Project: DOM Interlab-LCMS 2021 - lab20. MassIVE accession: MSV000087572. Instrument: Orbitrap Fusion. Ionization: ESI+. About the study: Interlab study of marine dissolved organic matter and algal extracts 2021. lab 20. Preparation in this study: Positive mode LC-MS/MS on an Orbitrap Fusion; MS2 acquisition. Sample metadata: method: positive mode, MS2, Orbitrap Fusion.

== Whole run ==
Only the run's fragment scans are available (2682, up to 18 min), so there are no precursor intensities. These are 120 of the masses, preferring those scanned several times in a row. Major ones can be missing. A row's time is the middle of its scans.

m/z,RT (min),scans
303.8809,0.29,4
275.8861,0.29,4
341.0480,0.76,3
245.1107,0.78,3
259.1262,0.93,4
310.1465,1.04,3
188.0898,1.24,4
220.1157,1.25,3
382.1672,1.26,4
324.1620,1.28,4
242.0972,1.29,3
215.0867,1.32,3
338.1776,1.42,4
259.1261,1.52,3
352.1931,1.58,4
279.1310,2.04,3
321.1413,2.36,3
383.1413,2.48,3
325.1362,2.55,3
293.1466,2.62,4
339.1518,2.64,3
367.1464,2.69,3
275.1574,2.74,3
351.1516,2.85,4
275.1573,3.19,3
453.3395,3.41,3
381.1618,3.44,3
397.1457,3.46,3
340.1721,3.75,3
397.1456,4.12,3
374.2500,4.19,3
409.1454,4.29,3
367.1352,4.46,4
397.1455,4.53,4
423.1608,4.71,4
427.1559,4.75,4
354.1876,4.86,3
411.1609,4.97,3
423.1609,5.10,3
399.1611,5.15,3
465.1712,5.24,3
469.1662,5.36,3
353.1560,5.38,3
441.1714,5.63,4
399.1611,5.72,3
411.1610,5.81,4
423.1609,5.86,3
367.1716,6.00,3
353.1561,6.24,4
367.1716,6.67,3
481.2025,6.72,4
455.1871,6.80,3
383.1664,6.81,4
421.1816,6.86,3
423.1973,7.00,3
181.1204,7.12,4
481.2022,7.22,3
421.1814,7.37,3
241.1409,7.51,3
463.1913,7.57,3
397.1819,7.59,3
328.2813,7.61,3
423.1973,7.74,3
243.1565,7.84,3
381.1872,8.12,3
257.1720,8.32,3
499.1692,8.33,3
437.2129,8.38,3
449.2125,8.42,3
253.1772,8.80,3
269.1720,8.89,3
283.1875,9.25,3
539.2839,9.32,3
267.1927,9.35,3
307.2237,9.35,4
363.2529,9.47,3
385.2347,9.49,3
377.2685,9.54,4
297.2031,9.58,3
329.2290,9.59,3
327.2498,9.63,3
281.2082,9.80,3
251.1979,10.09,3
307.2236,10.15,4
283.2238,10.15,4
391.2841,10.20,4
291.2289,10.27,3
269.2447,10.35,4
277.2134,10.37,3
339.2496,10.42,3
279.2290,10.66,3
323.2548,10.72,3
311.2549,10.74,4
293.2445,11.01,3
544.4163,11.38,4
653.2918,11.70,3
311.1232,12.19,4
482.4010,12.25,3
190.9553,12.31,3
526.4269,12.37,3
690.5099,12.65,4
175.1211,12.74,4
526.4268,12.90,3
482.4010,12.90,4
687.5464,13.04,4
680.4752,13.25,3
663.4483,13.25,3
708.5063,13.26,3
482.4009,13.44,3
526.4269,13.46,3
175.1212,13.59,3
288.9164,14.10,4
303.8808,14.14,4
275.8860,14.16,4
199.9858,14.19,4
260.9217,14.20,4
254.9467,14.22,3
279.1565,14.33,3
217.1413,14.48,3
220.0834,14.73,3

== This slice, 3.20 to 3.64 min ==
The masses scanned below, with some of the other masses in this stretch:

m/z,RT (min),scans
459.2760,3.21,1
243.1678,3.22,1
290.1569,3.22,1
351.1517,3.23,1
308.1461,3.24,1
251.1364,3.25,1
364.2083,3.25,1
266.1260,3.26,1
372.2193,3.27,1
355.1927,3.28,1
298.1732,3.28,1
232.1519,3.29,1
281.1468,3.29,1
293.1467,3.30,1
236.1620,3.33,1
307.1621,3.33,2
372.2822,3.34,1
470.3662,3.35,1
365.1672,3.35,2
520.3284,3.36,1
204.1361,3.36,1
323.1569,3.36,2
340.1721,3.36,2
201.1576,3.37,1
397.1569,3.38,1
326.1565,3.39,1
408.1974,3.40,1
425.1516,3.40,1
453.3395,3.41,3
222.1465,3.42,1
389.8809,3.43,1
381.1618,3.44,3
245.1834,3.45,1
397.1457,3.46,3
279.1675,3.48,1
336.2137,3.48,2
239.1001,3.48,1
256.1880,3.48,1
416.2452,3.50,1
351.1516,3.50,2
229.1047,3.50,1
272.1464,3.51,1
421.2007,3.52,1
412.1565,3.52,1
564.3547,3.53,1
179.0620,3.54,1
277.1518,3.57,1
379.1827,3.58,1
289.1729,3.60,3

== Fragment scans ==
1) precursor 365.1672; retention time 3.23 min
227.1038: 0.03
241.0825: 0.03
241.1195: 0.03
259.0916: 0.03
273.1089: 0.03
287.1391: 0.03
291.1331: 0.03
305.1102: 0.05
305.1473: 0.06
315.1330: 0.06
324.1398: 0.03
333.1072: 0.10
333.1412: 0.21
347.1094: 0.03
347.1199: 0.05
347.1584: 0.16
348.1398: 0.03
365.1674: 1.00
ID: The ion is C18H25N2O6+.
Assigned peaks:
  227.1038 = C15H15O2+ (loss of C3H10N2O4)
  241.0825 = C15H13O3+
  241.1195 = C16H17O2+ (loss of C2H8N2O4)
  273.1089 = C16H17O4+ (loss of C2H8N2O2)
  305.1102 = C15H17N2O5+ (loss of C3H8O)
  324.1398 = C16H22NO6+ (loss of C2H3N)
  333.1412 = C17H21N2O5+ (loss of CH4O)
  348.1398 = C18H22NO6+ (loss of NH3)
  365.1674 = precursor

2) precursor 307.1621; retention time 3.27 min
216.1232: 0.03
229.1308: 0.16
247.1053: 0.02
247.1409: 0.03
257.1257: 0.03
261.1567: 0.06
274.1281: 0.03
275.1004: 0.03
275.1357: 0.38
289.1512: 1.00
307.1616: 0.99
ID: C16H23N2O4+; most likely C16H22N2O4 as [M+H]+. No structure assigned.
Assigned peaks:
  229.1308 = C14H17N2O+ (loss of C2H6O3)
  261.1567 = C15H21N2O2+ (loss of CH2O2)
  275.1357 = C15H19N2O3+ (loss of CH4O)
  289.1512 = C16H21N2O3+ (loss of H2O)
  307.1616 = precursor

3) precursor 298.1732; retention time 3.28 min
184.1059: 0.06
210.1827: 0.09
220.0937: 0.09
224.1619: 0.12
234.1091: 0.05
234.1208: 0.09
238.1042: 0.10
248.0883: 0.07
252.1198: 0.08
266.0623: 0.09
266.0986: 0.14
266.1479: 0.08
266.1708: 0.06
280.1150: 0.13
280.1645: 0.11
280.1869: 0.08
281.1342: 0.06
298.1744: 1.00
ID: Losses from the precursor: CH4O to 266.1479.

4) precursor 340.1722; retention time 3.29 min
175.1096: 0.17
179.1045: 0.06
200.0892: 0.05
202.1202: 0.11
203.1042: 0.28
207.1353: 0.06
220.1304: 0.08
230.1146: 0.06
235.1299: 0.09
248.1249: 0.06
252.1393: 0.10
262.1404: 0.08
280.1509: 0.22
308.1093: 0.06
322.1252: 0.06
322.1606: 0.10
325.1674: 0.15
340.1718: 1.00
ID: The ion is C17H26NO6+.
Assigned peaks:
  175.1096 = C12H15O+ (loss of C5H11NO5)
  179.1045 = C11H15O2+ (loss of C6H11NO4)
  200.0892 = C9H14NO4+ (loss of C8H12O2)
  202.1202 = C13H16NO+ (loss of C4H10O5)
  203.1042 = C13H15O2+ (loss of C4H11NO4)
  207.1353 = C13H19O2+ (loss of C4H7NO4)
  220.1304 = C13H18NO2+ (loss of C4H8O4)
  230.1146 = C14H16NO2+
  235.1299 = C14H19O3+ (loss of C3H7NO3)
  248.1249 = C14H18NO3+ (loss of C3H8O3)
  262.1404 = C15H20NO3+ (loss of C2H6O3)
  280.1509 = C15H22NO4+ (loss of C2H4O2)
  322.1606 = C17H24NO5+ (loss of H2O)
  340.1718 = precursor

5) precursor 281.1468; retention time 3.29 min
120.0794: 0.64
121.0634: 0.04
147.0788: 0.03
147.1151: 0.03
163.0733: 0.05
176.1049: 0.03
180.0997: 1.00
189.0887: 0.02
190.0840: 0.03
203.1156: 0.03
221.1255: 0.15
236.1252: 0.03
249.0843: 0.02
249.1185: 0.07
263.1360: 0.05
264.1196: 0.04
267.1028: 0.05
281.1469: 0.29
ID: C14H21N2O4+; most likely C14H20N2O4 as [M+H]+. No structure assigned.
Assigned peaks:
  120.0794 = C8H10N+ (loss of C6H11NO4)
  121.0634 = C8H9O+ (loss of C6H12N2O3)
  163.0733 = C10H11O2+ (loss of C4H10N2O2)
  180.0997 = C10H14NO2+ (loss of C4H7NO2)
  221.1255 = C12H17N2O2+ (loss of C2H4O2)
  263.1360 = C14H19N2O3+ (loss of H2O)
  264.1196 = C14H18NO4+ (loss of NH3)
  281.1469 = precursor
Possible structures for C14H20N2O4 [M+H]+ (probability):
  COC(=O)C(Cc1ccccc1)NC(=O)C(N)C(C)O (in silico): 0.17
  none of these: 0.83

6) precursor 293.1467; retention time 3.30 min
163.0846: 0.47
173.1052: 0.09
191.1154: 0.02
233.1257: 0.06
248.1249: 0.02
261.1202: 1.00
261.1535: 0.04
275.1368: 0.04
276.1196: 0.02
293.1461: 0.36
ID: C15H21N2O4+; most likely C15H20N2O4 as [M+H]+. No structure assigned.
Assigned peaks:
  163.0846 = C9H11N2O+ (loss of C6H10O3)
  173.1052 = C11H13N2+ (loss of C4H8O4)
  233.1257 = C13H17N2O2+ (loss of C2H4O2)
  261.1202 = C14H17N2O3+ (loss of CH4O)
  293.1461 = precursor

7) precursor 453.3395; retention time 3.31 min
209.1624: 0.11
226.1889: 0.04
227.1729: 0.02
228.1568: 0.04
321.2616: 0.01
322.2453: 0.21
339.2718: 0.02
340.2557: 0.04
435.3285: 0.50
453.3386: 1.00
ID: The ion is C24H45N4O4+. Class: Lactams.
Assigned peaks:
  209.1624 = C12H21N2O+
  226.1889 = C12H24N3O+
  227.1729 = C12H23N2O2+
  228.1568 = C12H22NO3+
  322.2453 = C18H32N3O2+ (loss of C6H13NO2)
  339.2718 = C18H35N4O2+ (loss of C6H10O2)
  340.2557 = C18H34N3O3+ (loss of C6H11NO)
  435.3285 = C24H43N4O3+ (loss of H2O)
  453.3386 = precursor

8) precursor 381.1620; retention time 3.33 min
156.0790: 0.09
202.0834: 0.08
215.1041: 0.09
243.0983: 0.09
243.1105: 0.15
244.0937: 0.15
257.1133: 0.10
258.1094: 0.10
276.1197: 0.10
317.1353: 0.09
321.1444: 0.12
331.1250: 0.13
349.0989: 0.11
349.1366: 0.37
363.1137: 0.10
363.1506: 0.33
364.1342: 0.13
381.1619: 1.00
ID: C18H25N2O7+; most likely C18H24N2O7 as [M+H]+. No structure assigned.
Assigned peaks:
  156.0790 = C11H10N+
  202.0834 = C12H12NO2+ (loss of C6H13NO5)
  215.1041 = C14H15O2+ (loss of C4H10N2O5)
  243.0983 = C15H15O3+ (loss of C3H10N2O4)
  243.1105 = C14H15N2O2+ (loss of C4H10O5)
  244.0937 = C14H14NO3+ (loss of C4H11NO4)
  257.1133 = C16H17O3+ (loss of C2H8N2O4)
  258.1094 = C15H16NO3+ (loss of C3H9NO4)
  276.1197 = C15H18NO4+ (loss of C3H7NO3)
  331.1250 = C17H19N2O5+
  349.1366 = C17H21N2O6+ (loss of CH4O)
  363.1506 = C18H23N2O6+ (loss of H2O)
  364.1342 = C18H22NO7+ (loss of NH3)
  381.1619 = precursor

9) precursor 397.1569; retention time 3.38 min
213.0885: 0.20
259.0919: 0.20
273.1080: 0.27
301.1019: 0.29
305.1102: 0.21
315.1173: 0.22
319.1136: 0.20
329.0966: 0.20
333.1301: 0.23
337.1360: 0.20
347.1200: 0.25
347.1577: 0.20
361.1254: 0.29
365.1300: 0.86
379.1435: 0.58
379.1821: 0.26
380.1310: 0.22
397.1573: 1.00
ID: Losses from the precursor: NH3 to 380.1310, CH4O to 365.1300, C2H4O2 to 337.1360.

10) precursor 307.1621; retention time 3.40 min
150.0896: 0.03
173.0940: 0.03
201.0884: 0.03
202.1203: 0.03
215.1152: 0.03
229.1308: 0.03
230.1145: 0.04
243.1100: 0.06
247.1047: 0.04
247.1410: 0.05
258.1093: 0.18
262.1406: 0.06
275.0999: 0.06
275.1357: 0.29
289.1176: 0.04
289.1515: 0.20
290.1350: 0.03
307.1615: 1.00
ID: The ion is C16H23N2O4+.
Assigned peaks:
  150.0896 = C9H12NO+ (loss of C7H11NO3)
  173.0940 = C12H13O+ (loss of C4H10N2O3)
  201.0884 = C13H13O2+ (loss of C3H10N2O2)
  202.1203 = C13H16NO+ (loss of C3H7NO3)
  215.1152 = C13H15N2O+ (loss of C3H8O3)
  229.1308 = C14H17N2O+ (loss of C2H6O3)
  230.1145 = C14H16NO2+ (loss of C2H7NO2)
  243.1100 = C14H15N2O2+
  247.1047 = C13H15N2O3+ (loss of C3H8O)
  247.1410 = C14H19N2O2+ (loss of C2H4O2)
  258.1093 = C15H16NO3+
  262.1406 = C15H20NO3+ (loss of CH3NO)
  275.1357 = C15H19N2O3+ (loss of CH4O)
  289.1515 = C16H21N2O3+ (loss of H2O)
  290.1350 = C16H20NO4+ (loss of NH3)
  307.1615 = precursor

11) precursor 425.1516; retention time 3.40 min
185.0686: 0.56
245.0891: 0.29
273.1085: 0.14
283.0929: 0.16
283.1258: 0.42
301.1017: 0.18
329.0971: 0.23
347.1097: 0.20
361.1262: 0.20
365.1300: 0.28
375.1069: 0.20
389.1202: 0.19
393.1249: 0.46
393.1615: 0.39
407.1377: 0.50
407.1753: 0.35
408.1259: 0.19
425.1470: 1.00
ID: Losses from the precursor: CH4O to 393.1249, C2H4O2 to 365.1300, C6H12O6 to 245.0891.

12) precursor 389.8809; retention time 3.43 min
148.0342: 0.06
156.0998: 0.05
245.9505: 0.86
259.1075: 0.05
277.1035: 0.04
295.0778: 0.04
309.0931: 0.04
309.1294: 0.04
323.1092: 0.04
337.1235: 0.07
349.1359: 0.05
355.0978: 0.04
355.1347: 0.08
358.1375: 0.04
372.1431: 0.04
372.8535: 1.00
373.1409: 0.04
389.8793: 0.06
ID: Losses from the precursor: NH3 to 372.8535. Fragments with one fitting formula: 156.0998 C8H14NO2+.

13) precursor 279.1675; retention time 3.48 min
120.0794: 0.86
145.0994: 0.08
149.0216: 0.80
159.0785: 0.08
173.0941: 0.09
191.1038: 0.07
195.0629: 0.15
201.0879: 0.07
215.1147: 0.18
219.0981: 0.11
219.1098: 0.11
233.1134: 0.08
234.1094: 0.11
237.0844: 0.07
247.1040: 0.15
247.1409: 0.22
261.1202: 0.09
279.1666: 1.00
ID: C15H23N2O3+; most likely C15H22N2O3 as [M+H]+. No structure assigned.
Assigned peaks:
  120.0794 = C8H10N+ (loss of C7H13NO3)
  145.0994 = C11H13+ (loss of C4H10N2O3)
  149.0216 = C8H5O3+ (loss of C7H18N2)
  159.0785 = C11H11O+ (loss of C4H12N2O2)
  173.0941 = C12H13O+ (loss of C3H10N2O2)
  191.1038 = C12H15O2+ (loss of C3H8N2O)
  201.0879 = C13H13O2+
  215.1147 = C13H15N2O+
  219.0981 = C13H15O3+ (loss of C2H8N2)
  219.1098 = C12H15N2O2+ (loss of C3H8O)
  234.1094 = C13H16NO3+ (loss of C2H7N)
  247.1409 = C14H19N2O2+ (loss of CH4O)
  279.1666 = precursor

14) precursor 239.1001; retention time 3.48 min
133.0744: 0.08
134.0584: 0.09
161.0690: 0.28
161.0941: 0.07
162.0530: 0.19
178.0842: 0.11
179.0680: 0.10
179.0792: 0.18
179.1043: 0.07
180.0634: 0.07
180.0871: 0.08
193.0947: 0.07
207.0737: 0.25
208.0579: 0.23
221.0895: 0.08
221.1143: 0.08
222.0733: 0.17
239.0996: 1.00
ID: The ion is C11H15N2O4+.
Assigned peaks:
  133.0744 = C8H9N2+ (loss of C3H6O4)
  134.0584 = C8H8NO+ (loss of C3H7NO3)
  161.0690 = C9H9N2O+ (loss of C2H6O3)
  162.0530 = C9H8NO2+ (loss of C2H7NO2)
  178.0842 = C10H12NO2+ (loss of CH3NO2)
  179.0680 = C10H11O3+ (loss of CH4N2O)
  179.0792 = C9H11N2O2+ (loss of C2H4O2)
  180.0634 = C9H10NO3+ (loss of C2H5NO)
  180.0871 = C9H12N2O2+•
  193.0947 = C10H13N2O2+ (loss of CH2O2)
  207.0737 = C10H11N2O3+ (loss of CH4O)
  208.0579 = C10H10NO4+ (loss of CH5N)
  221.0895 = C11H13N2O3+ (loss of H2O)
  222.0733 = C11H12NO4+ (loss of NH3)
  239.0996 = precursor

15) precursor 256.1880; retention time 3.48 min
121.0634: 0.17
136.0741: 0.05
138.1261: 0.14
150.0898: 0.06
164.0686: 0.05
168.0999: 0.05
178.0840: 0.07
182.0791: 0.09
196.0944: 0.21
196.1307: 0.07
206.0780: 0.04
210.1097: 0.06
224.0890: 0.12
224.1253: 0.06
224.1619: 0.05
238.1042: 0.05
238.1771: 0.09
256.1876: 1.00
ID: Tentative composition C14H26NO3+.

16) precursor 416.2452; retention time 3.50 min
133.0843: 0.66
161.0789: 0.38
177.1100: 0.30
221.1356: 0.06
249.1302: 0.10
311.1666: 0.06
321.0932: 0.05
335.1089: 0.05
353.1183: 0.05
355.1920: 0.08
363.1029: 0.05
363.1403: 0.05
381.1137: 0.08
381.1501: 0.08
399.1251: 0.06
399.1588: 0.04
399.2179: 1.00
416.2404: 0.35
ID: C17H38NO10+; most likely C17H34O10 as [M+NH4]+. No structure assigned.
Assigned peaks:
  133.0843 = C6H13O3+
  161.0789 = C7H13O4+
  177.1100 = C8H17O4+
  221.1356 = C10H21O5+ (loss of C7H17NO5)
  311.1666 = C13H27O8+ (loss of C4H11NO2)
  355.1920 = C15H31O9+ (loss of C2H7NO)
  399.2179 = C17H35O10+ (loss of NH3)
  416.2404 = precursor
Possible structures for C17H34O10 [M+NH4]+ (probability):
  COC(=O)COCCOCCOCCOCCOCCOCCOCCO: 0.09
  O=C(O)CCOCCOCCOCCOCCOCCOCCOCCO: 0.05
  none of these: 0.86

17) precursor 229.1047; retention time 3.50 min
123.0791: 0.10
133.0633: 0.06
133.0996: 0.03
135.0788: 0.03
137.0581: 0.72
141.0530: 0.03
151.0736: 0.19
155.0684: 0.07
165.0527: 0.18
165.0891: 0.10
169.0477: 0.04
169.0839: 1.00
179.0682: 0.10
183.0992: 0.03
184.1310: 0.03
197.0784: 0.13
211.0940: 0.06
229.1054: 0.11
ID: C11H17O5+; most likely C11H16O5 as [M+H]+. No structure assigned.
Assigned peaks:
  123.0791 = C8H11O+ (loss of C3H6O4)
  133.0633 = C9H9O+
  137.0581 = C8H9O2+ (loss of C3H8O3)
  151.0736 = C9H11O2+ (loss of C2H6O3)
  155.0684 = C8H11O3+ (loss of C3H6O2)
  165.0527 = C9H9O3+
  165.0891 = C10H13O2+ (loss of CH2O2 + H2O)
  169.0839 = C9H13O3+ (loss of C2H4O2)
  179.0682 = C10H11O3+
  197.0784 = C10H13O4+ (loss of CH4O)
  211.0940 = C11H15O4+ (loss of H2O)
  229.1054 = precursor

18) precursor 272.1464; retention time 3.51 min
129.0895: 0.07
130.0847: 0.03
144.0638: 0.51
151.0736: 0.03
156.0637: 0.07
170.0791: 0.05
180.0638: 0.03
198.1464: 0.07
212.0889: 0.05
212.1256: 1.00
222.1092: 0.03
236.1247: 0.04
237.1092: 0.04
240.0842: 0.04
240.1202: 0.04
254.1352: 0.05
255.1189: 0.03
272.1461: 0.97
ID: The ion is C13H22NO5+.
Assigned peaks:
  129.0895 = C7H13O2+ (loss of C6H9NO3)
  144.0638 = C6H10NO3+ (loss of C7H12O2)
  156.0637 = C7H10NO3+ (loss of C6H12O2)
  170.0791 = C8H12NO3+ (loss of C5H10O2)
  198.1464 = C11H20NO2+ (loss of C2H2O3)
  212.0889 = C10H14NO4+ (loss of C3H8O)
  212.1256 = C11H18NO3+ (loss of C2H4O2)
  240.1202 = C12H18NO4+ (loss of CH4O)
  254.1352 = C13H20NO4+ (loss of H2O)
  272.1461 = precursor

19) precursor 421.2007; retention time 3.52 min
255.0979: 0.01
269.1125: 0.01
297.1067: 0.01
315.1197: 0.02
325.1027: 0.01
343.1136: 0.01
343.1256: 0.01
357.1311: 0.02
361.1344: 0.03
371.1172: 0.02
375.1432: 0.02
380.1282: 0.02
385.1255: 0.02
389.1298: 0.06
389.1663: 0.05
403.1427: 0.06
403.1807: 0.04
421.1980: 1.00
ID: Elutes with scan 16, and together they fit one molecule, C17H34O10, as [M+NH4]+ there and [M+Na]+ here. The ion is then C17H34NaO10+.

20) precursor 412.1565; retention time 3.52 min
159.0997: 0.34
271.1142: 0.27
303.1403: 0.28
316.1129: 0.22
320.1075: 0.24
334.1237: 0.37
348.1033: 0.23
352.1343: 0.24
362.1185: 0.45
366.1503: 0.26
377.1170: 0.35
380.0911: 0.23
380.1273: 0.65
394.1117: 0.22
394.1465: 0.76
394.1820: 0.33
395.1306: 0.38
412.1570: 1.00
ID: The ion is C19H26NO9+.

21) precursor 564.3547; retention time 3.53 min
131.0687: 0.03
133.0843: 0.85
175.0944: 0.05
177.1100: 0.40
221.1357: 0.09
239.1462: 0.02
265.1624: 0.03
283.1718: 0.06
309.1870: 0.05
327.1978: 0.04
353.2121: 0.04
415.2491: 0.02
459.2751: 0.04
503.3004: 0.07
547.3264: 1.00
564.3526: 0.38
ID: [M+NH4]+ of C24H50O13, probably dodecaethylene glycol, OCCOCCOCCOCCOCCOCCOCCOCCOCCOCCOCCOCCO. Class: Organooxygen compounds.
Assigned peaks:
  133.0843 = C6H13O3+
  175.0944 = C8H15O4+
  177.1100 = C8H17O4+
  221.1357 = C10H21O5+
  283.1718 = C12H27O7+
  309.1870 = C14H29O7+
  327.1978 = C14H31O8+
  459.2751 = C20H43O11+ (loss of C4H11NO2)
  503.3004 = C22H47O12+ (loss of C2H7NO)
  547.3264 = C24H51O13+ (loss of NH3)
  564.3526 = precursor
Possible structures for C24H50O13 [M+NH4]+ (probability):
  dodecaethylene glycol, OCCOCCOCCOCCOCCOCCOCCOCCOCCOCCOCCOCCO: 0.80
  none of these: 0.20

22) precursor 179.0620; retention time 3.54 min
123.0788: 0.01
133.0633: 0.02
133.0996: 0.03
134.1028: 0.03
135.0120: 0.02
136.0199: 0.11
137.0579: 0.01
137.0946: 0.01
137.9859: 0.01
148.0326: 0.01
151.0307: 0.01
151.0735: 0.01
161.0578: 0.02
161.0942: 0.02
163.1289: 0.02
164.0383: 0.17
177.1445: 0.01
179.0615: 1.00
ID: C9H11N2S+; most likely C9H10N2S as [M+H]+. No structure assigned.
Assigned peaks:
  135.0120 = C7H5NS+•
  136.0199 = C7H6NS+ (loss of C2H5N)
  151.0307 = C7H7N2S+ (loss of C2H4)
  164.0383 = C8H8N2S+•
  179.0615 = precursor
Possible structures for C9H10N2S [M+H]+ (probability):
  N,N-dimethyl-1,3-benzothiazol-2-amine, CN(C)c1nc2ccccc2s1: 0.25
  none of these: 0.75

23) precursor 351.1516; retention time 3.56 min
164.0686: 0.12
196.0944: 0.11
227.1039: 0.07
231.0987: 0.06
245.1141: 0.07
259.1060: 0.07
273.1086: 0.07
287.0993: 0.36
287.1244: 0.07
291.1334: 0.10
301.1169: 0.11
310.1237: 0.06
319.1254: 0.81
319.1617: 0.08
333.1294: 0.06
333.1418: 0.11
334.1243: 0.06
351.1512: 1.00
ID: The ion is C17H23N2O6+.
Assigned peaks:
  164.0686 = C9H10NO2+ (loss of C8H13NO4)
  196.0944 = C10H14NO3+ (loss of C7H9NO3)
  227.1039 = C15H15O2+ (loss of C2H8N2O4)
  231.0987 = C14H15O3+ (loss of C3H8N2O3)
  245.1141 = C15H17O3+ (loss of C2H6N2O3)
  273.1086 = C16H17O4+ (loss of CH6N2O2)
  287.0993 = C15H15N2O4+
  310.1237 = C15H20NO6+ (loss of C2H3N)
  319.1254 = C16H19N2O5+ (loss of CH4O)
  333.1418 = C17H21N2O5+ (loss of H2O)
  334.1243 = C17H20NO6+ (loss of NH3)
  351.1512 = precursor

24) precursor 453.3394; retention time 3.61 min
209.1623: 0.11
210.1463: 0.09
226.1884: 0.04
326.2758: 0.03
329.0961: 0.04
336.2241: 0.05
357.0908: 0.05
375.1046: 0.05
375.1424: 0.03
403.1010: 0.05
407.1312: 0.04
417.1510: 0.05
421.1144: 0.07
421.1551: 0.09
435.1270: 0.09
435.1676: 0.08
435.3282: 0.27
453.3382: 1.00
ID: The ion is C24H45N4O4+. A better scan would help confirm this.

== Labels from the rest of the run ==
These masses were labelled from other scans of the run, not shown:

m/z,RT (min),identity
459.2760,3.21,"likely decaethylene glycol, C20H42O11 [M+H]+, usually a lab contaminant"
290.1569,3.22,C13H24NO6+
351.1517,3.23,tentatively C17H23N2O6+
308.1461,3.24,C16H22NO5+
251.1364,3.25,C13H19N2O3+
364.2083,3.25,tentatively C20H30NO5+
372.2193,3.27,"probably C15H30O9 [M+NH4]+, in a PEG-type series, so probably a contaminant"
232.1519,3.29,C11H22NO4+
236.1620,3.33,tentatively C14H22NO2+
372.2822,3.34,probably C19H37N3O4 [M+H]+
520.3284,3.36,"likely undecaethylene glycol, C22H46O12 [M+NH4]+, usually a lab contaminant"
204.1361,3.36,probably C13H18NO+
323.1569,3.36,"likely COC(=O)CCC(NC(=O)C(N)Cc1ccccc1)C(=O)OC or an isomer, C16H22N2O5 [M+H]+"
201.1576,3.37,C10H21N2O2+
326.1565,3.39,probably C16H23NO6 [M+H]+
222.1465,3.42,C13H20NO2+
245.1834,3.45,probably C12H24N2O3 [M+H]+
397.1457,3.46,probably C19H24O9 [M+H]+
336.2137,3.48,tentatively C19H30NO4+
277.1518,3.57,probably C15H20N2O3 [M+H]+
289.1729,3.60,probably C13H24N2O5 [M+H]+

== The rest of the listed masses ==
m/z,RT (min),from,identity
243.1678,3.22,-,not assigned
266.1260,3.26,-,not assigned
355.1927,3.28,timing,"probably [M+H]+ of the molecule that gives 372.2193 (C15H30O9), in a PEG-type series, so probably a contaminant"
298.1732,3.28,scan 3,not assigned
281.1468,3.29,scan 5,probably C14H20N2O4 [M+H]+
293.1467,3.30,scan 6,probably C15H20N2O4 [M+H]+
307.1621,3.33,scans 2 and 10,probably C16H22N2O4 [M+H]+
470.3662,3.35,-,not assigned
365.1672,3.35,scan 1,C18H25N2O6+
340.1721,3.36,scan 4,C17H26NO6+
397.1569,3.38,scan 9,not assigned
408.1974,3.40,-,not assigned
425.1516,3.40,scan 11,not assigned
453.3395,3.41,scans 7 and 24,C24H45N4O4+
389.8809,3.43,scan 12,not assigned
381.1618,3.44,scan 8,probably C18H24N2O7 [M+H]+
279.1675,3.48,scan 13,probably C15H22N2O3 [M+H]+
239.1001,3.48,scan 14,C11H15N2O4+
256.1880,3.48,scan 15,tentatively C14H26NO3+
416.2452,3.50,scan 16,"probably C17H34O10 [M+NH4]+, in a PEG-type series, so probably a contaminant"
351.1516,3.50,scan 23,C17H23N2O6+
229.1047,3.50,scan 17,probably C11H16O5 [M+H]+
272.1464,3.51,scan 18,C13H22NO5+
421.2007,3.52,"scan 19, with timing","probably [M+Na]+ of the molecule that gives 416.2452 (C17H34O10), in a PEG-type series, so probably a contaminant"
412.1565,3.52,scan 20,probably C19H26NO9+
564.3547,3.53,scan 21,"likely dodecaethylene glycol, C24H50O13 [M+NH4]+, usually a lab contaminant"
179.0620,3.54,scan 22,probably C9H10N2S [M+H]+
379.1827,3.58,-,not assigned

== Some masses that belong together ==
- At 3.27 min, 2 masses probably come from one molecule, C15H30O9, in a PEG-type series, so probably a contaminant: 372.2193 [M+NH4]+ and 355.1927 [M+H]+.
- At 3.50 min, 2 masses probably come from one molecule, C17H34O10, in a PEG-type series, so probably a contaminant: 416.2452 [M+NH4]+ and 421.2007 [M+Na]+.